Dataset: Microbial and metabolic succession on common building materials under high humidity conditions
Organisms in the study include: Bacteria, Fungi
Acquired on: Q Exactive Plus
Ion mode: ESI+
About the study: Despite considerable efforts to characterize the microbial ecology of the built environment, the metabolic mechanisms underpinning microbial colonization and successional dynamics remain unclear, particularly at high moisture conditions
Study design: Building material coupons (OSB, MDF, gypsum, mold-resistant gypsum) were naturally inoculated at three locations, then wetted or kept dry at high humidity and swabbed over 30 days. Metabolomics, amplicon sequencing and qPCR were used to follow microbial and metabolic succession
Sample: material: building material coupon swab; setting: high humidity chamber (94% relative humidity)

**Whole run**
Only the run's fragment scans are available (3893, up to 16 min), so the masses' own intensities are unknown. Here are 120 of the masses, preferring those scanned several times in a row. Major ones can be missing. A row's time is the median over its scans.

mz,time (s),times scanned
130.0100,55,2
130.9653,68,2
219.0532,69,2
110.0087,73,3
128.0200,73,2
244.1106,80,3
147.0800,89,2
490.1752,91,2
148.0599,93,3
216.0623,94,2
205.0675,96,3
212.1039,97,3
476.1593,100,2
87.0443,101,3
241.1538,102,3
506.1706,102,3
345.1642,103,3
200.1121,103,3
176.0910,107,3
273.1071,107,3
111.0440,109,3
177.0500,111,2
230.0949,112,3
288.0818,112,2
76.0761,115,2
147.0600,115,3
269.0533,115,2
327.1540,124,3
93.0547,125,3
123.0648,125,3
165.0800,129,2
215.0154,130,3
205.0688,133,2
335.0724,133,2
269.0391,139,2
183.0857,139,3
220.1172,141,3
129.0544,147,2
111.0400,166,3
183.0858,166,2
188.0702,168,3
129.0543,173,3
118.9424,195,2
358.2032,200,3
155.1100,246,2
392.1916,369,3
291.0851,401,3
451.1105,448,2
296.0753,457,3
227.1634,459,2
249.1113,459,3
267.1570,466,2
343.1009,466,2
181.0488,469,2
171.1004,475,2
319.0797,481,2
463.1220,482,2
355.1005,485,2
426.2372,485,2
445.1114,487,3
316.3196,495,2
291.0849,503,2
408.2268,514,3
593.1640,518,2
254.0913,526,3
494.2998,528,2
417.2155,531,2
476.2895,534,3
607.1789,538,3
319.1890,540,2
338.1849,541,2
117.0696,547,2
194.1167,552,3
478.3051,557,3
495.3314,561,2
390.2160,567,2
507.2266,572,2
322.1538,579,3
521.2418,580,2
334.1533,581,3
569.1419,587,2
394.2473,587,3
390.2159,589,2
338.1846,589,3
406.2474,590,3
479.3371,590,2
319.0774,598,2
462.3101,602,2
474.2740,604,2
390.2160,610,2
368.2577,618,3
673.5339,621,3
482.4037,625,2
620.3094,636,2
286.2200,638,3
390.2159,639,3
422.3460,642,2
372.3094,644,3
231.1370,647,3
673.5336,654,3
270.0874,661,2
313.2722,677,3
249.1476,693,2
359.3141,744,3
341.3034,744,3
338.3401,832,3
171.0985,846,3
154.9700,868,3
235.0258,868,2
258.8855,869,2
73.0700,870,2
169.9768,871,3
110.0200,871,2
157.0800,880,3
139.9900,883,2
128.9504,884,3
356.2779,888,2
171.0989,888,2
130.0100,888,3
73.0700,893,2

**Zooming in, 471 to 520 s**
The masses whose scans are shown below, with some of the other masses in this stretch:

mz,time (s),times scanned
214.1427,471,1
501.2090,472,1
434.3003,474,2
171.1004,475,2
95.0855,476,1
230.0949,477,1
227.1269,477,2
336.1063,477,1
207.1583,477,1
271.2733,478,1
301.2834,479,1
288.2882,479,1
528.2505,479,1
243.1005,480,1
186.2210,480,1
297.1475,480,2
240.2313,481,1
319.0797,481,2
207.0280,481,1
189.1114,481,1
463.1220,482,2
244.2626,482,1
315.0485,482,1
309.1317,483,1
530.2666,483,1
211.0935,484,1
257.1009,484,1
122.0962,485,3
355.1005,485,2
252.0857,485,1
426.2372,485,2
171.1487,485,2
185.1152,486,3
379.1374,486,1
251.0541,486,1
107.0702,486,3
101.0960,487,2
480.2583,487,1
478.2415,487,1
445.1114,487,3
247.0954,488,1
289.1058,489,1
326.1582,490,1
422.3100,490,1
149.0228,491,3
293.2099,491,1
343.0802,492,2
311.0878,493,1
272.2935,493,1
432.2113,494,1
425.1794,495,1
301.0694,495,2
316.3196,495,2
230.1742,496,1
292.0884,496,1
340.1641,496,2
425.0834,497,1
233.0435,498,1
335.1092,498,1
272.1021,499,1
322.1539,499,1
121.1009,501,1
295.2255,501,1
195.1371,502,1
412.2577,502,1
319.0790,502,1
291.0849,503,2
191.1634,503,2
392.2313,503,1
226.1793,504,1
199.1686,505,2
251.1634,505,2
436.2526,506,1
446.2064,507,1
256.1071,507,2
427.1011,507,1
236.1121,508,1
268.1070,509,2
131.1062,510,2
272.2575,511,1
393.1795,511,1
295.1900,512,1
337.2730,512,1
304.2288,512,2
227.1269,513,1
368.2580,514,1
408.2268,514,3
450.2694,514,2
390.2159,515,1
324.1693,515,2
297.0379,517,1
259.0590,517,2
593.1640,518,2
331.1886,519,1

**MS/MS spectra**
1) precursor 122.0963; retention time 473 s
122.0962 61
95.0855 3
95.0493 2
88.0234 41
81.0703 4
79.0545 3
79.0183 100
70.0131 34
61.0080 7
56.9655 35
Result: The ion is C8H12N+. A better scan would help confirm this. Some main peaks are unassigned, so the spectrum may be mixed.

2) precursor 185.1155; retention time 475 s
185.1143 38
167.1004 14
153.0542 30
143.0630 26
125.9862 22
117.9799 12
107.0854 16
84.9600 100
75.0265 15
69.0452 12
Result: The ion is C10H17O3+. A better scan would help confirm this. Some main peaks are unassigned, so the spectrum may be mixed.

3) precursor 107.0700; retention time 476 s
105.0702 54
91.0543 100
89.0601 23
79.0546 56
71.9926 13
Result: The ion is C4H11O3+. Some main peaks are unassigned, so the spectrum may be mixed.

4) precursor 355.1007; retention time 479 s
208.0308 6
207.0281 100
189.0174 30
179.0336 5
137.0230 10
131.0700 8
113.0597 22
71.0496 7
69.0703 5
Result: C16H19O9+; most likely C16H18O9 as [M+H]+. No structure assigned. (p = 0.96).
Peak formulas, by exact mass:
  69.0703 = C5H9+
  71.0496 = C4H7O+
  113.0597 = C6H9O2+
  131.0700 = C6H11O3+
  137.0230 = C7H5O3+
  179.0336 = C9H7O4+
  207.0281 = C10H7O5+

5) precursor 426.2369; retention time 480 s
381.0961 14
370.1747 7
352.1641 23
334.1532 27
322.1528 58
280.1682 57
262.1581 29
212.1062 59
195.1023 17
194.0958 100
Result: C24H32N3O4+; most likely C24H31N3O4 as [M+H]+. No structure assigned. (p = 0.97). Likely class: Carboxylic acids and derivatives.
Peak formulas, by exact mass:
  194.0958 = C14H12N+
  195.1023 = C11H15O3+
  212.1062 = C14H14NO+
  262.1581 = C19H20N+
  280.1682 = C19H22NO+
  322.1528 = C19H20N3O2+
  352.1641 = C20H22N3O3+ (C4H10O lost)
  370.1747 = C20H24N3O4+ (C4H8 lost)

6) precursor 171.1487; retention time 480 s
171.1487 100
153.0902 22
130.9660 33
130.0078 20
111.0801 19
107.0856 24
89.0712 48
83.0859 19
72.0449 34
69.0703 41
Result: [M+H]+ of C9H18N2O; a weak lead is 3-Cyclohexyl-1,1-dimethylurea, CN(C)C(=O)NC1CCCCC1 or something close to it. (p = 0.52).
Peak formulas, by exact mass:
  69.0703 = C5H9+
  72.0449 = C3H6NO+ (C6H13N lost)
  83.0859 = C6H11+ (C3H8N2O lost)
  89.0712 = C3H9N2O+ (C6H10 lost)
  107.0856 = C8H11+
  111.0801 = C7H11O+ (C2H8N2 lost)
  171.1487 = precursor
Candidates for C9H18N2O [M+H]+, with the chance of each:
  3-Cyclohexyl-1,1-dimethylurea, CN(C)C(=O)NC1CCCCC1, p=40%
  something else, p=60%

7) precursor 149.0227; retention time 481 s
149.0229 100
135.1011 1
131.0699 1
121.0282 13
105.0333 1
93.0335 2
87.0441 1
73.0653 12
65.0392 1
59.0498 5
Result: The ion is C8H5O3+. Possibly formed in the source.

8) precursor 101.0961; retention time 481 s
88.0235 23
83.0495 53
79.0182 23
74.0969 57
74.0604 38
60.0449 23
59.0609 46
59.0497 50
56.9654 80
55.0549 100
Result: Tentative composition C6H13O+. A better scan would help confirm this. Some main peaks are unassigned, so the spectrum may be mixed.

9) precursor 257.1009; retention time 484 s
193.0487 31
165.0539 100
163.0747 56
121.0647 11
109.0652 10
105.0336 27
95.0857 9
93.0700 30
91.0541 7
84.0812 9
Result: C12H17O6+; most likely C12H16O6 as [M+H]+. No structure assigned. (p = 0.93).
Peak formulas, by exact mass:
  91.0541 = C7H7+
  93.0700 = C7H9+
  95.0857 = C7H11+
  105.0336 = C7H5O+
  109.0652 = C7H9O+
  121.0647 = C8H9O+
  163.0747 = C10H11O2+ (C2H6O4 lost)
  165.0539 = C9H9O3+ (C3H8O3 lost)
  193.0487 = C10H9O4+

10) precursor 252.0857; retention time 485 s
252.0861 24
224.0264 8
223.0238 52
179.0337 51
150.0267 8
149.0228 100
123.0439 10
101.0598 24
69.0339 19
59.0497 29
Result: Tentative composition C12H14NO5+. (p = 0.61).
Peak formulas, by exact mass:
  59.0497 = C3H7O+
  69.0339 = C4H5O+
  101.0598 = C5H9O2+
  123.0439 = C7H7O2+
  149.0228 = C8H5O3+
  179.0337 = C9H7O4+ (C3H7NO lost)
  252.0861 = precursor

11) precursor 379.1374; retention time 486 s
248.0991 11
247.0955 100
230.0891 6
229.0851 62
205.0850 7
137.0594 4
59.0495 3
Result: C19H23O8+; most likely C19H22O8 as [M+H]+. No structure assigned. (p = 0.96).
Peak formulas, by exact mass:
  205.0850 = C12H13O3+
  229.0851 = C14H13O3+
  247.0955 = C14H15O4+

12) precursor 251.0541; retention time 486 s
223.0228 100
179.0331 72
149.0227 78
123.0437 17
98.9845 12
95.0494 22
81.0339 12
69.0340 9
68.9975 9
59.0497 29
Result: C12H11O6+; most likely C12H10O6 as [M+H]+. No structure assigned. (p = 0.99). Likely class: Benzopyrans.
Peak formulas, by exact mass:
  68.9975 = C3HO2+
  69.0340 = C4H5O+
  81.0339 = C5H5O+
  95.0494 = C6H7O+
  123.0437 = C7H7O2+
  149.0227 = C8H5O3+
  179.0331 = C9H7O4+ (C3H4O2 lost)
  223.0228 = C10H7O6+ (C2H4 lost)

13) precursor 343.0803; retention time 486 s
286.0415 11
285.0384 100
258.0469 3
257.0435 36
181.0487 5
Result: C18H15O7+; most likely C18H14O7 as [M+H]+. No structure assigned. (p = 0.77).
Peak formulas, by exact mass:
  181.0487 = C9H9O4+
  257.0435 = C14H9O5+ (C4H6O2 lost)
  285.0384 = C15H9O6+ (C3H6O lost)

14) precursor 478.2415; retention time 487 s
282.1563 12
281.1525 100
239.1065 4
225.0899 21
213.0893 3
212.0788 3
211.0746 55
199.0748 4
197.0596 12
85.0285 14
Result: C25H36NO8+; most likely C25H32O8 as [M+NH4]+. No structure assigned. (p = 0.99).
Peak formulas, by exact mass:
  85.0285 = C4H5O2+
  197.0596 = C13H9O2+
  211.0746 = C14H11O2+
  225.0899 = C15H13O2+
  239.1065 = C16H15O2+
  281.1525 = C19H21O2+

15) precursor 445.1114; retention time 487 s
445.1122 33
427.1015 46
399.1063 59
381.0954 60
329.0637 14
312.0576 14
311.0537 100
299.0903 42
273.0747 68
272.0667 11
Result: C22H21O10+; most likely C22H20O10 as [M+H]+. No structure assigned. (p = 0.86).
Peak formulas, by exact mass:
  272.0667 = C15H12O5+•
  273.0747 = C15H13O5+
  299.0903 = C17H15O5+
  311.0537 = C17H11O6+
  329.0637 = C17H13O7+
  381.0954 = C21H17O7+ (CH2O2 + H2O lost)
  399.1063 = C21H19O8+ (CH2O2 lost)
  427.1015 = C22H19O9+ (H2O lost)
  445.1122 = precursor

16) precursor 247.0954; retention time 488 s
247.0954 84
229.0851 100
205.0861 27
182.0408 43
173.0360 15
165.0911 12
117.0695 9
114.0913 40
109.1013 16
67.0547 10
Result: C14H15O4+; most likely C14H14O4 as [M+H]+. No structure assigned. (p = 0.87).
Peak formulas, by exact mass:
  67.0547 = C5H7+
  117.0695 = C9H9+
  165.0911 = C10H13O2+ (C4H2O2 lost)
  205.0861 = C12H13O3+ (C2H2O lost)
  229.0851 = C14H13O3+ (H2O lost)
  247.0954 = precursor
Candidates for C14H14O4 [M+H]+, with the chance of each:
  Torachrysone, COc1cc(O)c2c(O)c(C(C)=O)c(C)cc2c1, p=36%
  something else, p=64%

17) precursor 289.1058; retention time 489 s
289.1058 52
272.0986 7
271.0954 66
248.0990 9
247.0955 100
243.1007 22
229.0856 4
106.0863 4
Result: C16H17O5+; most likely C16H16O5 as [M+H]+. No structure assigned. (p = 0.97).
Peak formulas, by exact mass:
  229.0856 = C14H13O3+ (C2H4O2 lost)
  243.1007 = C15H15O3+ (CH2O2 lost)
  247.0955 = C14H15O4+ (C2H2O lost)
  271.0954 = C16H15O4+ (H2O lost)
  289.1058 = precursor
Candidates for C16H16O5 [M+H]+, with the chance of each:
  COc1cc(O)cc2cc3c(c(O)c12)C(=O)CC(C)(O)C3, p=7%
  Torosachrysone, COc1cc(O)c2c(O)c3c(cc2c1)CC(C)(O)CC3=O, p=4%
  something else, p=89%

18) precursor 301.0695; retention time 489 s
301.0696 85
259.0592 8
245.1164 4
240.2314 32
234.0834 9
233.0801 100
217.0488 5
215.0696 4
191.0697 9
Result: The ion is C16H13O6+. (p = 0.99).
Peak formulas, by exact mass:
  217.0488 = C12H9O4+ (C4H4O2 lost)
  259.0592 = C14H11O5+ (C2H2O lost)
  301.0696 = precursor

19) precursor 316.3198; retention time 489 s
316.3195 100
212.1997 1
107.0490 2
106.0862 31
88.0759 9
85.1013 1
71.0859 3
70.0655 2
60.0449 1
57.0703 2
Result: The ion is C19H42NO2+. (p = 1.00).
Peak formulas, by exact mass:
  57.0703 = C4H9+
  71.0859 = C5H11+
  316.3195 = precursor

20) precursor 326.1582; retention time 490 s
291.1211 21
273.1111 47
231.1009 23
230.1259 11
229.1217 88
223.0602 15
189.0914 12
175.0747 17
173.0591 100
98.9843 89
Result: Tentative composition C16H24NO6+. (p = 0.83).
Peak formulas, by exact mass:
  173.0591 = C11H9O2+
  175.0747 = C11H11O2+
  189.0914 = C12H13O2+
  223.0602 = C11H11O5+
  229.1217 = C15H17O2+
  231.1009 = C14H15O3+
  273.1111 = C16H17O4+ (2 H2O + NH3 lost)
  291.1211 = C16H19O5+ (H2O + NH3 lost)

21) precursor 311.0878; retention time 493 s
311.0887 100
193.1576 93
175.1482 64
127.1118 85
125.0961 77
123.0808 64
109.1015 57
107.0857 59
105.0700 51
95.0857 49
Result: Elutes with scan 17, and the two masses fit one molecule, C16H16O5, as [M+H]+ there and [M+Na]+ here. The ion is then C16H16NaO5+.
Peak formulas, by exact mass:
  95.0857 = C7H11+
  105.0700 = C8H9+
  107.0857 = C8H11+
  109.1015 = C8H13+
  123.0808 = C8H11O+
  125.0961 = C8H13O+
  311.0887 = precursor

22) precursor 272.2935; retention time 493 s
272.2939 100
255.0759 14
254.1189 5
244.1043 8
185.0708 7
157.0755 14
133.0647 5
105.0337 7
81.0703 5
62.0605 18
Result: Small ions: 62.0605 C2H8NO+. No formula scored well. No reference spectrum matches.

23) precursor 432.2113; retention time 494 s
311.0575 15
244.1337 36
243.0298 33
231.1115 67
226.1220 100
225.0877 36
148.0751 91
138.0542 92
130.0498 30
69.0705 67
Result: Tentatively Citrinamide A, C=CC(C)(C)C(=O)Nc1ccccc1C(=O)CCNC(=O)CCC(NC(C)=O)C(=O)O (C22H29N3O6, [M+H]+). (p = 0.64). Likely class: Carboxylic acids and derivatives.
Peak formulas, by exact mass:
  69.0705 = C5H9+
  130.0498 = C5H8NO3+
  138.0542 = C7H8NO2+
  148.0751 = C9H10NO+
  225.0877 = C10H13N2O4+
  226.1220 = C15H16NO+
  231.1115 = C13H15N2O2+
  244.1337 = C15H18NO2+
Candidates for C22H29N3O6 [M+H]+, with the chance of each:
  Citrinamide A, C=CC(C)(C)C(=O)Nc1ccccc1C(=O)CCNC(=O)CCC(NC(C)=O)C(=O)O, p=64%
  something else, p=36%

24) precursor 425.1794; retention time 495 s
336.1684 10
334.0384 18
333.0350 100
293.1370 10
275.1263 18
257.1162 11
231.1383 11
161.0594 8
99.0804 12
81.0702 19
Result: Mass differences fit C5H8O4 to 293.1370. Small ions: 99.0804 C6H11O+, 81.0702 C6H9+. No formula scored well. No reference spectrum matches.

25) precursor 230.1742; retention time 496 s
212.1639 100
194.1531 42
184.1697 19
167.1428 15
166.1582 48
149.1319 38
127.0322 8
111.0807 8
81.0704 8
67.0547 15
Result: C12H24NO3+; most likely C12H23NO3 as [M+H]+. No structure assigned. (p = 0.96).
Peak formulas, by exact mass:
  67.0547 = C5H7+
  81.0704 = C6H9+
  111.0807 = C7H11O+
  149.1319 = C11H17+
  166.1582 = C11H20N+ (CH2O2 + H2O lost)
  167.1428 = C11H19O+ (CH5NO2 lost)
  184.1697 = C11H22NO+ (CH2O2 lost)
  194.1531 = C12H20NO+ (2 H2O lost)
  212.1639 = C12H22NO2+ (H2O lost)
Candidates for C12H23NO3 [M+H]+, with the chance of each:
  12-amino-12-oxododecanoic acid, NC(=O)CCCCCCCCCCC(=O)O (in silico), p=21%
  something else, p=79%

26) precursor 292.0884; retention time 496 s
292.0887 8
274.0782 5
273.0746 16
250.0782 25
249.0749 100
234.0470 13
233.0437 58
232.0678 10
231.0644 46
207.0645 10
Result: [M+H]+ of C15H14O6; a weak lead is Fonsecin, COc1cc(O)cc2cc3c(c(O)c12)C(=O)CC(C)(O)O3 or something close to it. (p = 0.57) Likely class: Naphthopyrans. What was isolated is the M+1 isotope of that ion.

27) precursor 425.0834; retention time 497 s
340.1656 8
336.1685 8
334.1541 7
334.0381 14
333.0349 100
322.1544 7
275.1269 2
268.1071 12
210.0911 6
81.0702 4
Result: Ranked ion formulas (unconfirmed): C11H23N4NaO8PS+, score 0.15. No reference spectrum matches.

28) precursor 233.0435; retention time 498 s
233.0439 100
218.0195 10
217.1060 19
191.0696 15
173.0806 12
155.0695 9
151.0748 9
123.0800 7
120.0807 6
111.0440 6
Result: Small ions: 111.0440 C6H7O2+. No formula scored well. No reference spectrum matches.

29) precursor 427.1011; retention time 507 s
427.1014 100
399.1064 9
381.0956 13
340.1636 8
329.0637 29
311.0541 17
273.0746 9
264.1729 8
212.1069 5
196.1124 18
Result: Tentative composition C22H19O9+. (p = 0.85).
Peak formulas, by exact mass:
  273.0746 = C15H13O5+
  311.0541 = C17H11O6+
  329.0637 = C17H13O7+ (C5H6O2 lost)
  381.0956 = C21H17O7+ (CH2O2 lost)
  399.1064 = C21H19O8+ (CO lost)
  427.1014 = precursor

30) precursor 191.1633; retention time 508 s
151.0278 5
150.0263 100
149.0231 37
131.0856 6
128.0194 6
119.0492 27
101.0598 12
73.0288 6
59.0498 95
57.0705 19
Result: Tentative composition C10H23O3+. Some main peaks are unassigned, so the spectrum may be mixed.

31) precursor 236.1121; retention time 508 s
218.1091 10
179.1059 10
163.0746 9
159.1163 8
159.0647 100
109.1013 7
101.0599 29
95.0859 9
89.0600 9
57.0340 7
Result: [M+NH4]+ of C9H14O6, probably triacetin, CC(=O)OCC(COC(C)=O)OC(C)=O. (p = 0.70). Likely class: Carboxylic acids and derivatives.
Peak formulas, by exact mass:
  57.0340 = C3H5O+
  89.0600 = C4H9O2+
  95.0859 = C7H11+
  101.0599 = C5H9O2+
  109.1013 = C8H13+
  159.0647 = C7H11O4+ (C2H7NO2 lost)
Candidates for C9H14O6 [M+NH4]+, with the chance of each:
  triacetin, CC(=O)OCC(COC(C)=O)OC(C)=O, p=70%
  1,1-diacetyloxypropan-2-yl acetate, CC(=O)OC(C)C(OC(C)=O)OC(C)=O, p=6%
  something else, p=24%

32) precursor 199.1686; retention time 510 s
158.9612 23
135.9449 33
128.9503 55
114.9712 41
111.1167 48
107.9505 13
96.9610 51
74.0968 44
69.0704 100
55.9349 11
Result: C12H23O2+; most likely C12H22O2 as [M+H]+. No structure assigned. Some main peaks are unassigned, so the spectrum may be mixed.

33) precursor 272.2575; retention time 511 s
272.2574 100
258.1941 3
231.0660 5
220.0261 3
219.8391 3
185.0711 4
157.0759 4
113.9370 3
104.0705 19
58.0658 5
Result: C16H34NO2+; most likely C16H33NO2 as [M+H]+. No structure assigned. (p = 0.86). Likely class: Carboxylic acids and derivatives.
Peak formulas, by exact mass:
  58.0658 = C3H8N+
  104.0705 = C4H10NO2+
  272.2574 = precursor

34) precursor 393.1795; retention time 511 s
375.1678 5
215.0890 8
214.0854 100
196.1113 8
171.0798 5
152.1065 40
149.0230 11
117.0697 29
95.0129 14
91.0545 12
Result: C23H25N2O4+; most likely C23H24N2O4 as [M+H]+. No structure assigned. (p = 1.00). Likely class: Carboxylic acids and derivatives.
Peak formulas, by exact mass:
  91.0545 = C7H7+
  95.0129 = C5H3O2+
  117.0697 = C9H9+
  149.0230 = C8H5O3+
  152.1065 = C9H14NO+
  171.0798 = C12H11O+
  196.1113 = C14H14N+
  214.0854 = C13H12NO2+
  375.1678 = C23H23N2O3+ (H2O lost)
Candidates for C23H24N2O4 [M+H]+, with the chance of each:
  O=C(NC(Cc1ccccc1)C(=O)NC(CO)Cc1ccccc1)c1ccco1 (in silico), p=20%
  something else, p=80%

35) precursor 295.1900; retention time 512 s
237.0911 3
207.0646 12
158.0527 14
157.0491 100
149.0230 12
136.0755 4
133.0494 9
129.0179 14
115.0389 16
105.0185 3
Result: C17H27O4+; most likely C17H26O4 as [M+H]+. No structure assigned. (p = 0.72).
Peak formulas, by exact mass:
  115.0389 = C5H7O3+
  129.0179 = C5H5O4+
  133.0494 = C5H9O4+
  149.0230 = C8H5O3+
  157.0491 = C7H9O4+

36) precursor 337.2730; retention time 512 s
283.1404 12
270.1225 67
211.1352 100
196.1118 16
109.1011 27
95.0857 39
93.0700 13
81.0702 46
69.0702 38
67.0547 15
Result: Tentative composition C21H37O3+.

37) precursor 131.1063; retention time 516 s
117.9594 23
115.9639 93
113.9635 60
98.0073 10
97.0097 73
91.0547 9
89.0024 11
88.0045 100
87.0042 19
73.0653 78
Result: C7H15O2+; most likely C7H14O2 as [M+H]+. No structure assigned. Some main peaks are unassigned, so the spectrum may be mixed.

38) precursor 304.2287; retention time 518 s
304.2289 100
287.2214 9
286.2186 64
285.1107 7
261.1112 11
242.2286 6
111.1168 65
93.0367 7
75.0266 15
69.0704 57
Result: Mass differences fit H2O to 286.2186. Small ions: 111.1168 C8H15+, 69.0704 C5H9+. Ranked ion formulas (unconfirmed): C16H34NO2S+, score 0.31. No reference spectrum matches.

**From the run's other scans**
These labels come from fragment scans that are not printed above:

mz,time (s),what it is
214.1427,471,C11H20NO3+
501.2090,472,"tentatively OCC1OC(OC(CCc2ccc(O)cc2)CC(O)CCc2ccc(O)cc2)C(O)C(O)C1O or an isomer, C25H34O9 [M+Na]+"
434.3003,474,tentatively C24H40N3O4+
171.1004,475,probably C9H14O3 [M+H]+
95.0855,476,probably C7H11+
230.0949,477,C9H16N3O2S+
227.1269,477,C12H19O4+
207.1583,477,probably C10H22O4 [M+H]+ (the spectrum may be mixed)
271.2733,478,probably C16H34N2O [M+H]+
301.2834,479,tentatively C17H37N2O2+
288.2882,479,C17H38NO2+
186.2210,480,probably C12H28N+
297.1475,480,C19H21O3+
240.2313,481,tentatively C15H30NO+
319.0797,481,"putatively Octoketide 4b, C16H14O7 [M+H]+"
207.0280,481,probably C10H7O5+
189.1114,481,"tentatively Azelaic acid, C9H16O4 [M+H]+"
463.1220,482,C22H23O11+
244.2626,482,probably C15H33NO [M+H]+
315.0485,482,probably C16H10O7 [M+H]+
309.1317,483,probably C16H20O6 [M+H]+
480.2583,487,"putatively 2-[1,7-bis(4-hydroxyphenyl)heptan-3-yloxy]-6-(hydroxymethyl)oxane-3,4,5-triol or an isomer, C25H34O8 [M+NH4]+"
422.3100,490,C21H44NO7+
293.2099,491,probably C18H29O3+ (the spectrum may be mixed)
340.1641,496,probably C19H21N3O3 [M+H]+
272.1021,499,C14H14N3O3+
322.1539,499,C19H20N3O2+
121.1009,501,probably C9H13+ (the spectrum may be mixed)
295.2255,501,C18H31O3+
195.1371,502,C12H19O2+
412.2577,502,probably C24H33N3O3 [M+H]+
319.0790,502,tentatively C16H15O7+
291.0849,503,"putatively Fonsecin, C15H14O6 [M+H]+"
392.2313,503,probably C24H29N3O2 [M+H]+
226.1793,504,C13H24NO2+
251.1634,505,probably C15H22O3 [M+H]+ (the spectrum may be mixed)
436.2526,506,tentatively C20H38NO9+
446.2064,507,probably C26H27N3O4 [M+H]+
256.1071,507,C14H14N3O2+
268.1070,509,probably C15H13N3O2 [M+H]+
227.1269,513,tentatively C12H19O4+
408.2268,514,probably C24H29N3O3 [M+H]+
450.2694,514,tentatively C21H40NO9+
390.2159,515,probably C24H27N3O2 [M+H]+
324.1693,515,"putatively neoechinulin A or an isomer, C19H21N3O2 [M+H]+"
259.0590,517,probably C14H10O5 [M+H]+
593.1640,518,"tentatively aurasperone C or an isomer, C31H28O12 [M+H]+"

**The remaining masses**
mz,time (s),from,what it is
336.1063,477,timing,probably [M+NH4]+ of the molecule that gives 319.0797 (putatively Octoketide 4b)
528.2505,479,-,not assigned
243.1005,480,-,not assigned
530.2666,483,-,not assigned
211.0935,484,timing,probably [M+Na]+ of the molecule that gives 189.1114 (tentatively Azelaic acid)
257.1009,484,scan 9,probably C12H16O6 [M+H]+
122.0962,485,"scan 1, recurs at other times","probably C8H12N+ (the spectrum may be mixed) (perhaps background, or a peak's tail)"
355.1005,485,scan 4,probably C16H18O9 [M+H]+
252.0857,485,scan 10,tentatively C12H14NO5+
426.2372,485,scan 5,probably C24H31N3O4 [M+H]+
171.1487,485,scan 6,"tentatively 3-Cyclohexyl-1,1-dimethylurea or an isomer, C9H18N2O [M+H]+"
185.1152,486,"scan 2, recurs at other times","probably C10H17O3+ (the spectrum may be mixed) (perhaps background, or a peak's tail)"
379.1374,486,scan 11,probably C19H22O8 [M+H]+
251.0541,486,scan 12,probably C12H10O6 [M+H]+
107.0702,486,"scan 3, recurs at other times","probably C4H11O3+ (the spectrum may be mixed) (perhaps background, or a peak's tail)"
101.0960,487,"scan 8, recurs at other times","tentatively C6H13O+ (the spectrum may be mixed) (perhaps background, or a peak's tail)"
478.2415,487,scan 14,probably C25H32O8 [M+NH4]+
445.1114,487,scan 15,probably C22H20O10 [M+H]+
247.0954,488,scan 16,probably C14H14O4 [M+H]+
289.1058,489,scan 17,probably C16H16O5 [M+H]+
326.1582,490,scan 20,tentatively C16H24NO6+
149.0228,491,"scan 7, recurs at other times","probably C8H5O3+ (perhaps background, or a peak's tail)"
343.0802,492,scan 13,probably C18H14O7 [M+H]+
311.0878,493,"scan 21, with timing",probably [M+Na]+ of the molecule that gives 289.1058 (C16H16O5)
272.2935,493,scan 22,not assigned
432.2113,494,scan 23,"tentatively Citrinamide A, C22H29N3O6 [M+H]+"
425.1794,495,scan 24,not assigned
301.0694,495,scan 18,C16H13O6+
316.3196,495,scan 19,C19H42NO2+
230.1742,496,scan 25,probably C12H23NO3 [M+H]+
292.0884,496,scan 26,perhaps an isotope peak of C15H15O6+
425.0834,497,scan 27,not assigned
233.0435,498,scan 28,not assigned
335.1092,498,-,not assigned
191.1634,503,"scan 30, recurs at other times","tentatively C10H23O3+ (the spectrum may be mixed) (perhaps background, or a peak's tail)"
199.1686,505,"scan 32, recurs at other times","probably C12H22O2 [M+H]+ (the spectrum may be mixed) (perhaps background, or a peak's tail)"
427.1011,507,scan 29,tentatively C22H19O9+
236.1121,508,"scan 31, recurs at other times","likely triacetin, C9H14O6 [M+NH4]+ (perhaps background, or a peak's tail)"
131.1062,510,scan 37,probably C7H14O2 [M+H]+ (the spectrum may be mixed)
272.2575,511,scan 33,probably C16H33NO2 [M+H]+
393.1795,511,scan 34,probably C23H24N2O4 [M+H]+
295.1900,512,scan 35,probably C17H26O4 [M+H]+
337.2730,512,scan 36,tentatively C21H37O3+
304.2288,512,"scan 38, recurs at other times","not assigned (perhaps background, or a peak's tail)"
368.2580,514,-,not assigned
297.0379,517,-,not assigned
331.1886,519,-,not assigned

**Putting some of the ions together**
- At 481 s, 2 masses probably come from one molecule, putatively Octoketide 4b (C16H14O7): 319.0797 [M+H]+ and 336.1063 [M+NH4]+.
- At 481 s, 2 masses probably come from one molecule, tentatively Azelaic acid (C9H16O4): 189.1114 [M+H]+ and 211.0935 [M+Na]+.
- At 489 s, 2 masses probably come from one molecule, C16H16O5: 289.1058 [M+H]+ and 311.0878 [M+Na]+.